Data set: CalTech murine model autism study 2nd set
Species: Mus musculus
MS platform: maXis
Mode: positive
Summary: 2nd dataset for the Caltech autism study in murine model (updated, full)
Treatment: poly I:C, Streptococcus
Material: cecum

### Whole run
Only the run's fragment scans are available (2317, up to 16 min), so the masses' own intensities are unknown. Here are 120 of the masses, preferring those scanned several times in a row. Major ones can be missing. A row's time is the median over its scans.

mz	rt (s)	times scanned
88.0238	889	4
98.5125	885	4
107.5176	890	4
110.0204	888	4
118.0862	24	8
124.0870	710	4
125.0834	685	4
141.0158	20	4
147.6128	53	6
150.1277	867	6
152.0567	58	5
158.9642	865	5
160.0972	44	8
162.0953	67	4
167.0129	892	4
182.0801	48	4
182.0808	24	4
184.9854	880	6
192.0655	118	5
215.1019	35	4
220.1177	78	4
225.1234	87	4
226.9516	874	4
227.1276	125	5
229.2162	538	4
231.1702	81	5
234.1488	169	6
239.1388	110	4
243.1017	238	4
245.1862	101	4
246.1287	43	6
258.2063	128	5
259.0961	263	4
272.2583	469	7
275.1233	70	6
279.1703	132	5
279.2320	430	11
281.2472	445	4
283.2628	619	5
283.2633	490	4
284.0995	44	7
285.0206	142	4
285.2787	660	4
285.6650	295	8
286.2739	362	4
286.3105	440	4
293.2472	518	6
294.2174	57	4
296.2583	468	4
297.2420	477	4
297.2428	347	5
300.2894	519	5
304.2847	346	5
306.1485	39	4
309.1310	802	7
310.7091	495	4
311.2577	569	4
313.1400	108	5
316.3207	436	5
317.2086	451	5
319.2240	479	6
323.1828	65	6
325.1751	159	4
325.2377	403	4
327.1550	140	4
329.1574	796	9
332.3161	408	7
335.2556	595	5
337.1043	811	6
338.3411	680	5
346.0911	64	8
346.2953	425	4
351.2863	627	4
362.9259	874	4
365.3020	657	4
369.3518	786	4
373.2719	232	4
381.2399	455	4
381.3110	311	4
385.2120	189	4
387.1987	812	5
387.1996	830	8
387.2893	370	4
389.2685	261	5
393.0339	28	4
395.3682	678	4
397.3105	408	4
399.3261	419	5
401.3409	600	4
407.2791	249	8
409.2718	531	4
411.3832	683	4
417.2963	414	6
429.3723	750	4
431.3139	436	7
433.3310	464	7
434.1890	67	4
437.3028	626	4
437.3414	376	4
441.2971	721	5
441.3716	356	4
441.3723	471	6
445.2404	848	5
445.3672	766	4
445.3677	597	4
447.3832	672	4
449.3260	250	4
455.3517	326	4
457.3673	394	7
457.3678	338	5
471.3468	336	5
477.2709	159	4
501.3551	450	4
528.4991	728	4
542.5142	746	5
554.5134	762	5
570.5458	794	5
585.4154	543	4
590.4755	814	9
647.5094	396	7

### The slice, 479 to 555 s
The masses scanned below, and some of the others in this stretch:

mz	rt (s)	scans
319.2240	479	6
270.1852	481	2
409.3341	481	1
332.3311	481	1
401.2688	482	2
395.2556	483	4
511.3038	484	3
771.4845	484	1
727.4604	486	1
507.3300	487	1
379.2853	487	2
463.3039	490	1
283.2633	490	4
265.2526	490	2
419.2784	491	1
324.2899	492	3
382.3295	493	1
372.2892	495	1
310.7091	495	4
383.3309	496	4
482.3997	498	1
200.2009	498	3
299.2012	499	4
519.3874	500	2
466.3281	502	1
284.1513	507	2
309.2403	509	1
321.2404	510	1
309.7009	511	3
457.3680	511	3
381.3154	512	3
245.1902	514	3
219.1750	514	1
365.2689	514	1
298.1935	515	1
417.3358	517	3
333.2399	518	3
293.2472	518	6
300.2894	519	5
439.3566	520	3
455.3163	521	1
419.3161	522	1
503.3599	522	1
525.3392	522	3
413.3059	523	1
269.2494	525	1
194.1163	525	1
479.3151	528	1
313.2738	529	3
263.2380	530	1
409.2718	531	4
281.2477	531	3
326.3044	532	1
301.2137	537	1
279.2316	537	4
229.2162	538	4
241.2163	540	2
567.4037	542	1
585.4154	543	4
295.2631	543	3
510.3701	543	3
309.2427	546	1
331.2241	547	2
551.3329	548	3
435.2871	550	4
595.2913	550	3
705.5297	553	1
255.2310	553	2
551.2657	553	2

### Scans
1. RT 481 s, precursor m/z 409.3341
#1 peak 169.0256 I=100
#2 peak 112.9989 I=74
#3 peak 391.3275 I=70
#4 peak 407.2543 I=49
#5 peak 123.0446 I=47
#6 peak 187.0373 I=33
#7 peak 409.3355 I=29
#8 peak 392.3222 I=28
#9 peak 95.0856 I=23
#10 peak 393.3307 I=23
Composition C25H45O4+; not identified further. This scan alone may not settle the call. Much of the strong signal is not assigned to this ion.

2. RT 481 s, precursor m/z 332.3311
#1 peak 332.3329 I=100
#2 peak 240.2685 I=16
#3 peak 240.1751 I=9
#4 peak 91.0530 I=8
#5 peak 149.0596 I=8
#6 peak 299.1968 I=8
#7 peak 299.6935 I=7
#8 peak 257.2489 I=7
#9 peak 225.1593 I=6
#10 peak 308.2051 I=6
Likely Benzyl-dimethyl-tetradecylammonium, CCCCCCCCCCCCCC[N+](C)(C)Cc1ccccc1 or a close isomer (C23H42N, [M]+).

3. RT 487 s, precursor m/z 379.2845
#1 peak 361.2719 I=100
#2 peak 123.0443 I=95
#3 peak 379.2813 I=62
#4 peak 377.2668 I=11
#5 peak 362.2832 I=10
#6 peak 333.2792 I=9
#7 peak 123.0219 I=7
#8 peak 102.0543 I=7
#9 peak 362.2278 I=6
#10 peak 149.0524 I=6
Ion C23H39O4+, likely [M+H]+ of C23H38O4; structure open. Confidence 0.93.
Candidates for C23H38O4 [M+H]+, with the chance of each: 17-(3,5-dihydroxyphenyl)heptadecanoic acid, O=C(O)CCCCCCCCCCCCCCCCc1cc(O)cc(O)c1 (in silico) 0.10 | not listed 0.90
Peaks: m/z 379.2813 C23H39O4+ (precursor) | m/z 361.2719 C23H37O3+ | m/z 333.2792 C22H37O2+ | m/z 123.0443 C7H7O2+

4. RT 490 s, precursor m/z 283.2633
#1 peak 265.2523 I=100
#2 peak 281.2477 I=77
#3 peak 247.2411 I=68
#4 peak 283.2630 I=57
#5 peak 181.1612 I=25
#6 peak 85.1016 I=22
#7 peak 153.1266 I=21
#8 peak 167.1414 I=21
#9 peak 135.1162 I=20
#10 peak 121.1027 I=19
Composition C18H35O2+; not identified further. Confidence 1.00.
Peaks: m/z 283.2630 C18H35O2+ (precursor) | m/z 265.2523 C18H33O+ | m/z 247.2411 C18H31+ | m/z 153.1266 C10H17O+ | m/z 135.1162 C10H15+ | m/z 85.1016 C6H13+

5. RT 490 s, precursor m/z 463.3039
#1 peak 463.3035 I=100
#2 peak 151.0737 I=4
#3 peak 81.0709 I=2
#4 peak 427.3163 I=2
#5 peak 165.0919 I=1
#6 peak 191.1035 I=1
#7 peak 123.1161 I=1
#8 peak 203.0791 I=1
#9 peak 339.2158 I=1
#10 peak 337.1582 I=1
Small ions: 81.0709 C6H9+. No formula scored well. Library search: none.

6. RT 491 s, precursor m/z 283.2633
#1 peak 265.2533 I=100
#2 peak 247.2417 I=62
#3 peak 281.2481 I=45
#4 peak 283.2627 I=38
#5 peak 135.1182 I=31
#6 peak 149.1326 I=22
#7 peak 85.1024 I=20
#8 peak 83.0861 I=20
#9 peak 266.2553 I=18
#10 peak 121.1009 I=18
Ion C18H35O2+, likely [M+H]+ of C18H34O2; structure open. Confidence 1.00.
Peaks: m/z 283.2627 C18H35O2+ (precursor) | m/z 265.2533 C18H33O+ | m/z 247.2417 C18H31+ | m/z 149.1326 C11H17+ | m/z 121.1009 C9H13+ | m/z 85.1024 C6H13+ | m/z 83.0861 C6H11+

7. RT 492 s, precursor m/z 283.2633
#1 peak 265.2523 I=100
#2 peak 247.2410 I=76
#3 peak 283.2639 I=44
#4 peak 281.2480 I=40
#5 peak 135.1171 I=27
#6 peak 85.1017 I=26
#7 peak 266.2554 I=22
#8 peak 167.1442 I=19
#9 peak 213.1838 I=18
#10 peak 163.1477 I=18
Composition C18H35O2+; not identified further. Confidence 1.00.
Peaks: m/z 283.2639 C18H35O2+ (precursor) | m/z 265.2523 C18H33O+ | m/z 247.2410 C18H31+ | m/z 213.1838 C13H25O2+ | m/z 167.1442 C11H19O+ | m/z 135.1171 C10H15+ | m/z 85.1017 C6H13+

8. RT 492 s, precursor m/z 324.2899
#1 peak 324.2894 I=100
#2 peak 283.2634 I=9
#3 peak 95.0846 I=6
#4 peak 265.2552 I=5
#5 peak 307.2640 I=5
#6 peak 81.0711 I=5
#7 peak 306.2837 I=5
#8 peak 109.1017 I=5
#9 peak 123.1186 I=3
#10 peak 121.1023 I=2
Composition C20H38NO2+; not identified further. Confidence 1.00.
Peaks: m/z 324.2894 C20H38NO2+ (precursor) | m/z 307.2640 C20H35O2+ | m/z 283.2634 C18H35O2+ | m/z 121.1023 C9H13+ | m/z 109.1017 C8H13+ | m/z 95.0846 C7H11+ | m/z 81.0711 C6H9+

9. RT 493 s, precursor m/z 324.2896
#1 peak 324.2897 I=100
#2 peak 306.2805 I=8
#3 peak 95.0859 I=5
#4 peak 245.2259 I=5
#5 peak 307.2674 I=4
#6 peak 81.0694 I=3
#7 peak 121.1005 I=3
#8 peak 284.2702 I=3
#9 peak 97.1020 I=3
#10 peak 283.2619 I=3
Composition C20H38NO2+; not identified further. Confidence 0.98.
Peaks: m/z 324.2897 C20H38NO2+ (precursor) | m/z 306.2805 C20H36NO+ | m/z 283.2619 C18H35O2+ | m/z 245.2259 C18H29+ | m/z 121.1005 C9H13+ | m/z 97.1020 C7H13+ | m/z 95.0859 C7H11+ | m/z 81.0694 C6H9+

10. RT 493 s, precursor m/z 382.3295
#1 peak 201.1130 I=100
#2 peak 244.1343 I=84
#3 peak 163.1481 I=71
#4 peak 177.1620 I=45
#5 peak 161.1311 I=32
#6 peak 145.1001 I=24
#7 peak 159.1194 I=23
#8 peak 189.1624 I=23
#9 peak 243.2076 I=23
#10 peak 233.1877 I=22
Small ions: 163.1481 C12H19+. No formula scored well. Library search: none.

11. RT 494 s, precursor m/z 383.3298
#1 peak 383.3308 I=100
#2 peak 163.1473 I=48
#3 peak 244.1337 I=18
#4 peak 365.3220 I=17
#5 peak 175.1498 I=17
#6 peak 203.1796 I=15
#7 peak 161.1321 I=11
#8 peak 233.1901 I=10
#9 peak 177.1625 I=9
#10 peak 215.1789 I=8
Ion C27H43O+, likely [M+H]+ of C27H42O; structure open. Confidence 0.70.
Peaks: m/z 383.3308 C27H43O+ (precursor) | m/z 365.3220 C27H41+ | m/z 233.1901 C16H25O+ | m/z 215.1789 C16H23+ | m/z 203.1796 C15H23+ | m/z 177.1625 C13H21+ | m/z 163.1473 C12H19+ | m/z 161.1321 C12H17+

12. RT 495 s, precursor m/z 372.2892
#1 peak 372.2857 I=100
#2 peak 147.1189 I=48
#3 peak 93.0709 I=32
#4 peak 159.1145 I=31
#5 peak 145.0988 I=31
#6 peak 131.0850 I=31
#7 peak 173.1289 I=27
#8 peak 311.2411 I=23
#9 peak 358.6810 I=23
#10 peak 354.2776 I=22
Precursor loses H2O to 354.2776. Small ions: 93.0709 C7H9+. No formula scored well. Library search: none.

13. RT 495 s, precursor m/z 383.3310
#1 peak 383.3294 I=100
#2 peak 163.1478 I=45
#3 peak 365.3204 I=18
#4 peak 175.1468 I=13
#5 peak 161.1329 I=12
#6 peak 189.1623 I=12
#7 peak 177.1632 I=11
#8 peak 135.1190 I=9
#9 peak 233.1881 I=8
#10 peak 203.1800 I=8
Composition C27H43O+; not identified further. Confidence 1.00. Class: Steroids and steroid derivatives.
Peaks: m/z 383.3294 C27H43O+ (precursor) | m/z 365.3204 C27H41+ | m/z 233.1881 C16H25O+ | m/z 203.1800 C15H23+ | m/z 189.1623 C14H21+ | m/z 177.1632 C13H21+ | m/z 175.1468 C13H19+ | m/z 163.1478 C12H19+ | m/z 161.1329 C12H17+

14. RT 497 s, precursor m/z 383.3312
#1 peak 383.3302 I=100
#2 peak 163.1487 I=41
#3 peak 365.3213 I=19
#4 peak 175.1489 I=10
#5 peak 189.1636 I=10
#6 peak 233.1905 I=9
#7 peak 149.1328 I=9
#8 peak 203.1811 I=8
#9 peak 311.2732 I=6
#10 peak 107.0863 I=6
Composition C27H43O+; not identified further. Confidence 1.00.
Peaks: m/z 383.3302 C27H43O+ (precursor) | m/z 365.3213 C27H41+ | m/z 311.2732 C23H35+ | m/z 233.1905 C16H25O+ | m/z 189.1636 C14H21+ | m/z 175.1489 C13H19+ | m/z 163.1487 C12H19+ | m/z 149.1328 C11H17+ | m/z 107.0863 C8H11+

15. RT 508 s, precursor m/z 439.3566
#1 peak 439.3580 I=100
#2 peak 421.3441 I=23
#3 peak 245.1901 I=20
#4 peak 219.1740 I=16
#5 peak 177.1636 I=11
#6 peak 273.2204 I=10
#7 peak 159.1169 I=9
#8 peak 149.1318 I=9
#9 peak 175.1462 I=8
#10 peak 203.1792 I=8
Composition C30H47O2+; not identified further. Confidence 1.00.
Peaks: m/z 439.3580 C30H47O2+ (precursor) | m/z 421.3441 C30H45O+ | m/z 273.2204 C19H29O+ | m/z 245.1901 C17H25O+ | m/z 219.1740 C15H23O+ | m/z 203.1792 C15H23+ | m/z 177.1636 C13H21+ | m/z 159.1169 C12H15+ | m/z 149.1318 C11H17+

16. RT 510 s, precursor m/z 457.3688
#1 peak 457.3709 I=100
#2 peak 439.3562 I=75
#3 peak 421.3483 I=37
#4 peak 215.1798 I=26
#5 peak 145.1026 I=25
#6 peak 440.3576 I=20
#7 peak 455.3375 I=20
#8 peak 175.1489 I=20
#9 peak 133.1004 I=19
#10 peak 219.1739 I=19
Composition C30H49O3+; not identified further. Confidence 1.00.
Peaks: m/z 457.3709 C30H49O3+ (precursor) | m/z 439.3562 C30H47O2+ | m/z 421.3483 C30H45O+ | m/z 219.1739 C15H23O+ | m/z 215.1798 C16H23+ | m/z 175.1489 C13H19+ | m/z 133.1004 C10H13+

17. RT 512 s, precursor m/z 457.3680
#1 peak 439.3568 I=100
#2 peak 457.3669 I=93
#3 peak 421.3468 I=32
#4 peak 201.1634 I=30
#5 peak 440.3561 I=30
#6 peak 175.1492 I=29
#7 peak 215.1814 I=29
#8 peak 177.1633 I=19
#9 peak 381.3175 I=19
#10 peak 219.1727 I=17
Ion C30H49O3+, likely [M+H]+ of C30H48O3; structure open. Confidence 0.85.
Peaks: m/z 457.3669 C30H49O3+ (precursor) | m/z 439.3568 C30H47O2+ | m/z 421.3468 C30H45O+ | m/z 381.3175 C27H41O+ | m/z 219.1727 C15H23O+ | m/z 201.1634 C15H21+ | m/z 177.1633 C13H21+ | m/z 175.1492 C13H19+

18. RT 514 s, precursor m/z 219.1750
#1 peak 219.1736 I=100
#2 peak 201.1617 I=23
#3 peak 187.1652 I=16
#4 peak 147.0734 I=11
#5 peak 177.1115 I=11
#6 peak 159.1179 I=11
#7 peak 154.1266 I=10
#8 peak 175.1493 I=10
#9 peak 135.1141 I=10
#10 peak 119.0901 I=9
Tentative composition C15H23O+.

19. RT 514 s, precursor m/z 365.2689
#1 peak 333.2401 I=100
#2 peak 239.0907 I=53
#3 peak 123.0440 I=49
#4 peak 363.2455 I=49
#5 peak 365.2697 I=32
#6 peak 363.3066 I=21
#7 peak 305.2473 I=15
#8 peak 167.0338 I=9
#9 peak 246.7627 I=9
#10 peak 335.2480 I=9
Composition C22H37O4+; not identified further. Confidence 0.96.
Peaks: m/z 365.2697 C22H37O4+ (precursor) | m/z 333.2401 C21H33O3+ | m/z 305.2473 C20H33O2+ | m/z 167.0338 C8H7O4+ | m/z 123.0440 C7H7O2+

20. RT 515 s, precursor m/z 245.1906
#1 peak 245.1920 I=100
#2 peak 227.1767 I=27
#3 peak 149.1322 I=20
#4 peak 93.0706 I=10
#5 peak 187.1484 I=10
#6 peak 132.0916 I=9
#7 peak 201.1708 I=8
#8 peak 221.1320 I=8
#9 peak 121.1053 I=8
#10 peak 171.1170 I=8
Tentative composition C17H25O+.

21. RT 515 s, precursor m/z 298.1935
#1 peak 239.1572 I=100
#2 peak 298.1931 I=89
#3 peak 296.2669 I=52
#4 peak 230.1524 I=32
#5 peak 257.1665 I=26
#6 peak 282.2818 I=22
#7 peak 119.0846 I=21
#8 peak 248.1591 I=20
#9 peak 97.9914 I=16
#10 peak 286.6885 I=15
No formula scored well. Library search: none.

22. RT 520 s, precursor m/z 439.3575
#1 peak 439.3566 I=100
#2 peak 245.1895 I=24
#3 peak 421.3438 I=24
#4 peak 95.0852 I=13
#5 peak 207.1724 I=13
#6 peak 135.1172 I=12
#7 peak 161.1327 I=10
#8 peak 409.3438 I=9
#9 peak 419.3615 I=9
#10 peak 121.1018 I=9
Composition C30H47O2+; not identified further. Confidence 0.99.
Peaks: m/z 439.3566 C30H47O2+ (precursor) | m/z 421.3438 C30H45O+ | m/z 409.3438 C29H45O+ | m/z 245.1895 C17H25O+ | m/z 161.1327 C12H17+ | m/z 135.1172 C10H15+ | m/z 121.1018 C9H13+ | m/z 95.0852 C7H11+

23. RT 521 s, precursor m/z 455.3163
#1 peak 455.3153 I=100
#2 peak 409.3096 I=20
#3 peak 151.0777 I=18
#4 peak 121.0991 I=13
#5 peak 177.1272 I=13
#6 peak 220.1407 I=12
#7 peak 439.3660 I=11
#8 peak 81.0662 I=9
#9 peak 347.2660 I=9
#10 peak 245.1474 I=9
Tentative composition C29H43O4+.

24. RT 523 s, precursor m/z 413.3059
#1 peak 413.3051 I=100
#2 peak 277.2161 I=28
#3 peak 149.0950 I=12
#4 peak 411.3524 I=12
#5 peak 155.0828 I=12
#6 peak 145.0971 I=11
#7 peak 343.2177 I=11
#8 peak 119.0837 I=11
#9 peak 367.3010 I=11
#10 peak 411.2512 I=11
Tentative composition C27H41O3+.

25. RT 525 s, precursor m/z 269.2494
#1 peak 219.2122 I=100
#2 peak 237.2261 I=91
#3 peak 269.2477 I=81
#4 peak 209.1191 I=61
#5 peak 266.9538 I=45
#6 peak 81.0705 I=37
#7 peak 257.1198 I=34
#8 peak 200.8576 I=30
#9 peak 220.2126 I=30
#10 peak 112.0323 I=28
Tentative composition C17H33O2+. This scan alone may not settle the call. Much of the strong signal is not assigned to this ion.

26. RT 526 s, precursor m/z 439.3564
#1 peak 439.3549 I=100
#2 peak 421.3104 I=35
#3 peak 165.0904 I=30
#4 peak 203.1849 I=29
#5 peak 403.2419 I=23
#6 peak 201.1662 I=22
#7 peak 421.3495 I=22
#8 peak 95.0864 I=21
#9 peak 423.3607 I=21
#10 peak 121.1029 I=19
Composition C30H47O2+; not identified further.

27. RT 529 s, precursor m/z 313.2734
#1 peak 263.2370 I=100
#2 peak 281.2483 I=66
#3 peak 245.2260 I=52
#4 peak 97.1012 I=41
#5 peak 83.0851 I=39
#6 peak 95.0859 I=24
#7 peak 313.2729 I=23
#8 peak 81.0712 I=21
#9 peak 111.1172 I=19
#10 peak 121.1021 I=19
Composition C19H37O3+; not identified further. Confidence 1.00.
Peaks: m/z 313.2729 C19H37O3+ (precursor) | m/z 281.2483 C18H33O2+ | m/z 263.2370 C18H31O+ | m/z 245.2260 C18H29+ | m/z 121.1021 C9H13+ | m/z 111.1172 C8H15+ | m/z 97.1012 C7H13+ | m/z 95.0859 C7H11+ | m/z 83.0851 C6H11+

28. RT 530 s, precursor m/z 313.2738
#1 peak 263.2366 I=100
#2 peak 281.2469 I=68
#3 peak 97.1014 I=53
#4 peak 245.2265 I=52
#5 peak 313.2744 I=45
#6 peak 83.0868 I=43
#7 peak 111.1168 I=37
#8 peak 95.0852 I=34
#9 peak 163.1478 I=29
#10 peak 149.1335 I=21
Composition C19H37O3+; not identified further. Confidence 1.00.
Peaks: m/z 313.2744 C19H37O3+ (precursor) | m/z 281.2469 C18H33O2+ | m/z 263.2366 C18H31O+ | m/z 245.2265 C18H29+ | m/z 163.1478 C12H19+ | m/z 149.1335 C11H17+ | m/z 111.1168 C8H15+ | m/z 97.1014 C7H13+ | m/z 95.0852 C7H11+

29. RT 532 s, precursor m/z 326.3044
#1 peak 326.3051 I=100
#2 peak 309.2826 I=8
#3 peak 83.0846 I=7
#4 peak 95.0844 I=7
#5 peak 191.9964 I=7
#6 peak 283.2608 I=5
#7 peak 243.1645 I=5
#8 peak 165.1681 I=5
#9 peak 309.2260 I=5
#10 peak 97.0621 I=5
Tentative composition C20H40NO2+.

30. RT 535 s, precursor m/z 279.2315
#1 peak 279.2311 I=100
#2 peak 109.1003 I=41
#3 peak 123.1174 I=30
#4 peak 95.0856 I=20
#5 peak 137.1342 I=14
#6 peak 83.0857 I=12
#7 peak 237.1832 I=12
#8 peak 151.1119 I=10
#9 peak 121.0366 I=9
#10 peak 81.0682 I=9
Composition C18H31O2+; not identified further. Confidence 0.98.
Peaks: m/z 279.2311 C18H31O2+ (precursor) | m/z 237.1832 C15H25O2+ | m/z 151.1119 C10H15O+ | m/z 123.1174 C9H15+ | m/z 109.1003 C8H13+ | m/z 95.0856 C7H11+ | m/z 83.0857 C6H11+

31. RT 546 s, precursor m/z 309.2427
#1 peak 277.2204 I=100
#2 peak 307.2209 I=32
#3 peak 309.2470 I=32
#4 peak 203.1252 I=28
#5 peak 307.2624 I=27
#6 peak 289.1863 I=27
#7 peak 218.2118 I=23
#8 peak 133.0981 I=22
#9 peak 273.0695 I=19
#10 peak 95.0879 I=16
Tentative composition C19H33O3+. This spectrum alone may not be enough to confirm it. Much of the strong signal is not assigned to this ion.

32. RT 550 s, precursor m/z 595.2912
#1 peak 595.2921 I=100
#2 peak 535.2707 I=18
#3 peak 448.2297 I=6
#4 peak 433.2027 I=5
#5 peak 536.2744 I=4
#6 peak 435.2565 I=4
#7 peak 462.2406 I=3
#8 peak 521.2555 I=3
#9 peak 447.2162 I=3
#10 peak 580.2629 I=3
Tentative composition C35H39N4O5+. Confidence 0.56.
Peaks: m/z 595.2921 C35H39N4O5+ (precursor) | m/z 535.2707 C33H35N4O3+ | m/z 521.2555 C32H33N4O3+ | m/z 448.2297 C31H30NO2+ | m/z 435.2565 C29H31N4+

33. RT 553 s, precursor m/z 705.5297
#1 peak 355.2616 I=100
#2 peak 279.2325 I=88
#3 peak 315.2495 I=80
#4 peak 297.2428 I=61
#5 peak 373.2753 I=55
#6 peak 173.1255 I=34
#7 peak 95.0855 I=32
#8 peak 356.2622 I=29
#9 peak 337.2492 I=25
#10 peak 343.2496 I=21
Small ions: 95.0855 C7H11+. No formula scored well. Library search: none.

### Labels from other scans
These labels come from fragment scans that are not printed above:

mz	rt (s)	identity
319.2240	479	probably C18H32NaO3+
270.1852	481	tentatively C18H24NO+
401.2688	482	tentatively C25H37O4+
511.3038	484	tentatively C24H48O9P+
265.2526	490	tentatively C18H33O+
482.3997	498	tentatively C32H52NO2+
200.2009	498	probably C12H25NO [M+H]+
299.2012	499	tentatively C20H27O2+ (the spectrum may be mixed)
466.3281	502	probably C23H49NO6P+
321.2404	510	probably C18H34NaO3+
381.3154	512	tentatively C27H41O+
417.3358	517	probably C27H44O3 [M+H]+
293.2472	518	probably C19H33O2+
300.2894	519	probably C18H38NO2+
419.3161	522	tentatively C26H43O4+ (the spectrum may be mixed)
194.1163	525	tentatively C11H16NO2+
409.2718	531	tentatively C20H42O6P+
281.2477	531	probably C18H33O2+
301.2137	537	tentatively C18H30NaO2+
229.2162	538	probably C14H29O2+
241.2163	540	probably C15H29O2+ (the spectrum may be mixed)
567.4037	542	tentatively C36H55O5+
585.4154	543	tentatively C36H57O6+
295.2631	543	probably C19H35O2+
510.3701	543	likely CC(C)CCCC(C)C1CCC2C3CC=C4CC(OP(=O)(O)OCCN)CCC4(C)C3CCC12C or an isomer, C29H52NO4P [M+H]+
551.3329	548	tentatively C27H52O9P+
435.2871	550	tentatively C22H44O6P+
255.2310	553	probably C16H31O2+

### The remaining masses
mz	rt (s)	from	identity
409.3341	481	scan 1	probably C25H45O4+ (the spectrum may be mixed)
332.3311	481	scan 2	likely Benzyl-dimethyl-tetradecylammonium or an isomer, C23H42N [M]+, usually a lab contaminant
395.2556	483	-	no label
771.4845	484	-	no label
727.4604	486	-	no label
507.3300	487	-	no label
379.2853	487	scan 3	probably C23H38O4 [M+H]+
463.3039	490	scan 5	no label
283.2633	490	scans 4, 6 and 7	probably C18H34O2 [M+H]+
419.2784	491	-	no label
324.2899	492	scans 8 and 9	C20H38NO2+
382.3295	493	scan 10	no label
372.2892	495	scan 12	no label
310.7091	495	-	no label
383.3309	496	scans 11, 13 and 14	probably C27H42O [M+H]+
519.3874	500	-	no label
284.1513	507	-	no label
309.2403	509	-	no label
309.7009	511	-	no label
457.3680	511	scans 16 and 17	probably C30H48O3 [M+H]+
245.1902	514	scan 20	tentatively C17H25O+
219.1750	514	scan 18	tentatively C15H23O+
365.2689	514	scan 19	C22H37O4+
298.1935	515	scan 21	no label
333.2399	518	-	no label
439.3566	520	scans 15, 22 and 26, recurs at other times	C30H47O2+ (perhaps background, or a peak's tail)
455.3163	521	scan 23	tentatively C29H43O4+
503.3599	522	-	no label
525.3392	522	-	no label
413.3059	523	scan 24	tentatively C27H41O3+
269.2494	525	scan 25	tentatively C17H33O2+ (the spectrum may be mixed)
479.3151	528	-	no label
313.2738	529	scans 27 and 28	C19H37O3+
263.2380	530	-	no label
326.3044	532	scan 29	tentatively C20H40NO2+
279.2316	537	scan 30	C18H31O2+
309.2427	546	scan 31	tentatively C19H33O3+ (the spectrum may be mixed)
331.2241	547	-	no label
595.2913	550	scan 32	tentatively C35H39N4O5+
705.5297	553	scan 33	no label
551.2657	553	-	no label